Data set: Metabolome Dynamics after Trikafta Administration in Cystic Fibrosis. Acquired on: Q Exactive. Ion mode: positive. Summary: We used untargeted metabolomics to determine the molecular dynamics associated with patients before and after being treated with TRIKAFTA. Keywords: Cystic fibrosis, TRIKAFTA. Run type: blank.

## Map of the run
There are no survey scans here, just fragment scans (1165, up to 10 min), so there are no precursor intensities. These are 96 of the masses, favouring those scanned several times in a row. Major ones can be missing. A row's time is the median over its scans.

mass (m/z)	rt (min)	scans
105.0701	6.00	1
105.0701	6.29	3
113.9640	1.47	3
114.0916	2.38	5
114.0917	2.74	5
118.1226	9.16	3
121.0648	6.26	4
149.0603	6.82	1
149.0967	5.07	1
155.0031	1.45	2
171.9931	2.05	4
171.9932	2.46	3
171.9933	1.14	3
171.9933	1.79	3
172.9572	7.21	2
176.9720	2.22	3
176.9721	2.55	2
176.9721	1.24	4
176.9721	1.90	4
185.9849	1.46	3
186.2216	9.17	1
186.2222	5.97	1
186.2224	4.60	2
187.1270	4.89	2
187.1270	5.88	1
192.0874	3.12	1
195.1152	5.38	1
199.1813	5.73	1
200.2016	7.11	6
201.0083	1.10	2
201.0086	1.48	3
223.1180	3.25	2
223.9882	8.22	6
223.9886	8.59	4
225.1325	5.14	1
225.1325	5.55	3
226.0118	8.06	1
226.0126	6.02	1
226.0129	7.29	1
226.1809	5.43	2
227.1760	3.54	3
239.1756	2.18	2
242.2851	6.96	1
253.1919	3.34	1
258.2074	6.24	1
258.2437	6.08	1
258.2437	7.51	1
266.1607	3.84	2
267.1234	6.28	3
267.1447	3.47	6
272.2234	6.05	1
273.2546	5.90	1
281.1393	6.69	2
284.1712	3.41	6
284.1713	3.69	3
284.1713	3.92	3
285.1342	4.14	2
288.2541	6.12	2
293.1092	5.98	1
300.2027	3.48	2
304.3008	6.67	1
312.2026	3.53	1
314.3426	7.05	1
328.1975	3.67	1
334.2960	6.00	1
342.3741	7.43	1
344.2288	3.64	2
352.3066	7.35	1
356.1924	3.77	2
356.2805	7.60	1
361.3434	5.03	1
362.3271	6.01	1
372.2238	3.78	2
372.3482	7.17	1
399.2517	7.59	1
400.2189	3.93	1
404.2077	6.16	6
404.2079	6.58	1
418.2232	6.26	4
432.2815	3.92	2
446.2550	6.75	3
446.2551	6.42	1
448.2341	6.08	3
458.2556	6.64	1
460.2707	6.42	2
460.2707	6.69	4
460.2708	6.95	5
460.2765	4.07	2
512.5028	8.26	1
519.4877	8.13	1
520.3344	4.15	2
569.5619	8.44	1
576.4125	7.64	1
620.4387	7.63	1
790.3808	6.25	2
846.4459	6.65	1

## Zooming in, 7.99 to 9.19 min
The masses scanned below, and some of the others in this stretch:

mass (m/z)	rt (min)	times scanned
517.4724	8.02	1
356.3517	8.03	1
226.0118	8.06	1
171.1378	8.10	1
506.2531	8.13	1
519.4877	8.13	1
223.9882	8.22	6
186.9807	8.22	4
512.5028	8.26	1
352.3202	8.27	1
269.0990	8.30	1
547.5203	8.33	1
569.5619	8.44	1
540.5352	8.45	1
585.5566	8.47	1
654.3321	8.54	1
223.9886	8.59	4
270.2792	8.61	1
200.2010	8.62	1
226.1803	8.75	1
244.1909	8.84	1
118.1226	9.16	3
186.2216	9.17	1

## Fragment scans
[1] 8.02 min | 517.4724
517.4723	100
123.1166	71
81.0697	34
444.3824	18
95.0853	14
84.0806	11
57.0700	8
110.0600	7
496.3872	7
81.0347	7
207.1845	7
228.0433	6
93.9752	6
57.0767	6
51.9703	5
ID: Candidate ion formulas, none certain: C33H61N2O2+, score 0.66. Top candidate: [M+H]+ of C33H60N2O2. Under C33H61N2O2+: peaks explained: 444.3824 C29H50NO2+, 123.1166 C9H15+, 110.0600 C6H8NO+, 95.0853 C7H11+, 84.0806 C5H10N+, 81.0697 C6H9+, 57.0700 C4H9+.

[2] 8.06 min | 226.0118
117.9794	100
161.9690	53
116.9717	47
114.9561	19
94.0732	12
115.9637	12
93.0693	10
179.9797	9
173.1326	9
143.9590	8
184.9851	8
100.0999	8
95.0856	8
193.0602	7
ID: Likely inorganic or metal-containing ion.

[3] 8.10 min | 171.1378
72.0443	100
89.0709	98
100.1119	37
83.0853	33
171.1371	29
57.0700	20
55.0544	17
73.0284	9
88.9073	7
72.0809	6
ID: C10H19O2+; most likely C10H18O2 as [M+H]+. No structure assigned. Some main peaks are unassigned, so the spectrum may be mixed.

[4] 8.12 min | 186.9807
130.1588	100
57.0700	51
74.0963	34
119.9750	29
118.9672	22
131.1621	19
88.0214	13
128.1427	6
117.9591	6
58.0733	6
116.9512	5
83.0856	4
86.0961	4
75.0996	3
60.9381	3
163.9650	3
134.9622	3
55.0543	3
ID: No confident match or formula.

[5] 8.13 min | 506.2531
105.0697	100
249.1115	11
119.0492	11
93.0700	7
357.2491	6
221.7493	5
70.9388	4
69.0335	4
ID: Small ions: 105.0697 C8H9+, 93.0700 C7H9+.

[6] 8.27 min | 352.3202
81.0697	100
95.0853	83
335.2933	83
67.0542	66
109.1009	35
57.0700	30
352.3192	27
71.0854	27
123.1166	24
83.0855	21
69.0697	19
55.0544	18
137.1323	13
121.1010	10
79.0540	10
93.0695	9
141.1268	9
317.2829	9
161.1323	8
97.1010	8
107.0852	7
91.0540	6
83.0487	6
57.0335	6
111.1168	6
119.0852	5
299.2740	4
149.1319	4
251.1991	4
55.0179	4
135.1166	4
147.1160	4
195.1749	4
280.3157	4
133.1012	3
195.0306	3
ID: A weak lead: FA 22:3, C22H38O2, [M+NH4]+.
Annotated peaks:
m/z 352.3192 C22H42NO2+ precursor
m/z 317.2829 C22H37O+ (H2O + NH3 lost)
m/z 299.2740 C22H35+ (2 H2O + NH3 lost)
m/z 161.1323 C12H17+
m/z 149.1319 C11H17+
m/z 141.1268 C9H17O+
m/z 137.1323 C10H17+
m/z 123.1166 C9H15+
m/z 121.1010 C9H13+
m/z 119.0852 C9H11+
m/z 111.1168 C8H15+
m/z 109.1009 C8H13+
m/z 107.0852 C8H11+
m/z 97.1010 C7H13+
m/z 95.0853 C7H11+
m/z 93.0695 C7H9+
m/z 91.0540 C7H7+
m/z 83.0855 C6H11+
m/z 83.0487 C5H7O+
m/z 81.0697 C6H9+
m/z 79.0540 C6H7+
m/z 71.0854 C5H11+
m/z 69.0697 C5H9+
m/z 67.0542 C5H7+
m/z 57.0700 C4H9+
m/z 57.0335 C3H5O+
m/z 55.0544 C4H7+

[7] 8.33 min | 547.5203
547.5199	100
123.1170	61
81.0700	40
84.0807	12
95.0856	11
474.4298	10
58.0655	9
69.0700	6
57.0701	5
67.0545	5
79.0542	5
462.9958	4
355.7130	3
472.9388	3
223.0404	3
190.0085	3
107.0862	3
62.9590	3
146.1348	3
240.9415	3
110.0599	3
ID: C35H67N2O2+; most likely C35H66N2O2 as [M+H]+. No structure assigned.
Ranked candidates for C35H66N2O2 [M+H]+:
CCCCCCCCCCCCCCCCCCCCCCC1CC(=O)N(C2CC(C)(C)NC(C)(C)C2)C1=O (in silico) (0.15)
CCCCCCCCCCCCCCCCC(C)C(C)CC1C(=O)N(C2CC(C)(C)NC(C)(C)C2)C(=O)C1C (0.05)
CCCCCCCCCCCCCCCCCCC(C)CC1C(=O)N(C2CC(C)(C)NC(C)(C)C2)C(=O)C1C (0.04)
not listed (0.76)
Annotated peaks:
m/z 547.5199 C35H67N2O2+ precursor
m/z 474.4298 C31H56NO2+ (C4H11N lost)
m/z 123.1170 C9H15+
m/z 110.0599 C6H8NO+
m/z 107.0862 C8H11+
m/z 95.0856 C7H11+
m/z 84.0807 C5H10N+
m/z 81.0700 C6H9+
m/z 79.0542 C6H7+
m/z 69.0700 C5H9+
m/z 67.0545 C5H7+
m/z 58.0655 C3H8N+
m/z 57.0701 C4H9+

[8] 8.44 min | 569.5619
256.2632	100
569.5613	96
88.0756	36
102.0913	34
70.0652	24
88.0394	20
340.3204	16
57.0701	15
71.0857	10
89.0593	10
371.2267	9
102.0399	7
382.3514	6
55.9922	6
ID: Candidate ion formulas, none certain: C35H73N2O3+, score 0.82. Top candidate: [M+H]+ of C35H72N2O3. Under C35H73N2O3+: assigned product ions: 340.3204 C21H42NO2+, 256.2632 C16H34NO+, 102.0913 C5H12NO+, 88.0756 C4H10NO+, 88.0394 C3H6NO2+, 71.0857 C5H11+, 70.0652 C4H8N+, 57.0701 C4H9+.

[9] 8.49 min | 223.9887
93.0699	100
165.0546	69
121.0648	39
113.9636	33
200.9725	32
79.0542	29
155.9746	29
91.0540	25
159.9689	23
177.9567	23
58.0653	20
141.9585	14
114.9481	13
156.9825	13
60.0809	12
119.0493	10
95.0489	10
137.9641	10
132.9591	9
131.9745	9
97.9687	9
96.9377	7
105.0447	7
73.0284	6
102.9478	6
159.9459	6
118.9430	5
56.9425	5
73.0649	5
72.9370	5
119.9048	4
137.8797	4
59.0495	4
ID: Likely inorganic or metal-containing ion. This scan alone may not settle the call.

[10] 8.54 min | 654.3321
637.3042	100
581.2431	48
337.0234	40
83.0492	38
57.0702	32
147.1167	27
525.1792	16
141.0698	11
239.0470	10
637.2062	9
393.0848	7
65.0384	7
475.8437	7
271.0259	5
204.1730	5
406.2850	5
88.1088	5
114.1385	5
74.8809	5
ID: Ion formula probably C33H54NO8P2+.
Ranked candidates for C33H50O8P2 [M+NH4]+:
CC(C)(C)c1ccc(OP2(=O)OCC3(CO2)COP(=O)(Oc2ccc(C(C)(C)C)cc2C(C)(C)C)OC3)c(C(C)(C)C)c1 (0.51)
not listed (0.49)
Annotated peaks:
m/z 637.3042 C33H51O8P2+ (NH3 lost)
m/z 581.2431 C29H43O8P2+ (C4H11N lost)
m/z 525.1792 C25H35O8P2+
m/z 337.0234 C11H15O8P2+
m/z 239.0470 C11H12O4P+
m/z 147.1167 C11H15+
m/z 141.0698 C11H9+
m/z 83.0492 C5H7O+
m/z 65.0384 C5H5+
m/z 57.0702 C4H9+

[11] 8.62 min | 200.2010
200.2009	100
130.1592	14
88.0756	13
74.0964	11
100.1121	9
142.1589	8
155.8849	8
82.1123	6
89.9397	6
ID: C12H26NO+; most likely C12H25NO as [M+H]+. No structure assigned.
Ranked candidates for C12H25NO [M+H]+:
N-octan-2-ylbutanamide, CCCCCCC(C)NC(=O)CCC (0.14)
Dodecanamide, CCCCCCCCCCCC(N)=O (0.05)
not listed (0.81)
Annotated peaks:
m/z 200.2009 C12H26NO+ precursor
m/z 142.1589 C9H20N+ (C3H6O lost)
m/z 130.1592 C8H20N+ (C4H6O lost)
m/z 100.1121 C6H14N+
m/z 88.0756 C4H10NO+
m/z 74.0964 C4H12N+

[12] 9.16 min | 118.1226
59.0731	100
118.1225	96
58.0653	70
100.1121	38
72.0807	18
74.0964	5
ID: Likely N,N-Diethylethanolamine, CCN(CC)CCO (C6H15NO, [M+H]+).
Ranked candidates for C6H15NO [M+H]+:
N,N-Diethylethanolamine, CCN(CC)CCO (0.85)
not listed (0.15)
Annotated peaks:
m/z 118.1225 C6H16NO+ precursor
m/z 100.1121 C6H14N+ (H2O lost)
m/z 74.0964 C4H12N+ (C2H4O lost)
m/z 72.0807 C4H10N+ (C2H6O lost)
m/z 58.0653 C3H8N+ (C3H8O lost)

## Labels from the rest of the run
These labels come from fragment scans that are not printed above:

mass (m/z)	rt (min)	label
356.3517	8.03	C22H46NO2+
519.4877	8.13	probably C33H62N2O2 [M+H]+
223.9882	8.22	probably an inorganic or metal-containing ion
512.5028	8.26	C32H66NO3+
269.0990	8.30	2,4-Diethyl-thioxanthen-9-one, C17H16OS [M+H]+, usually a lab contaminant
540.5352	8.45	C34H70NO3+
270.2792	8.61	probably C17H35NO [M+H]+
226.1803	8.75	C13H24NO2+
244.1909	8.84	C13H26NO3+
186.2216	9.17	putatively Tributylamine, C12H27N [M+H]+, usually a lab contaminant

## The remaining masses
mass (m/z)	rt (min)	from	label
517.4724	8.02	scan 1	unlabelled
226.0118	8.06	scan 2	probably an inorganic or metal-containing ion
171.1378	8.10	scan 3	probably C10H18O2 [M+H]+ (the spectrum may be mixed)
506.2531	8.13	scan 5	unlabelled
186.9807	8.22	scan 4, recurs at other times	unlabelled (perhaps background, or a peak's tail)
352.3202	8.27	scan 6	tentatively FA 22:3, C22H38O2 [M+NH4]+
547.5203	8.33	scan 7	probably C35H66N2O2 [M+H]+
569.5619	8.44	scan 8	unlabelled
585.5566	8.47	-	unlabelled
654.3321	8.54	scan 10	tentatively C33H54NO8P2+
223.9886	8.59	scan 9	probably an inorganic or metal-containing ion
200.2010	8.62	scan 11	probably C12H25NO [M+H]+
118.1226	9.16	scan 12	likely N,N-Diethylethanolamine, C6H15NO [M+H]+, usually a lab contaminant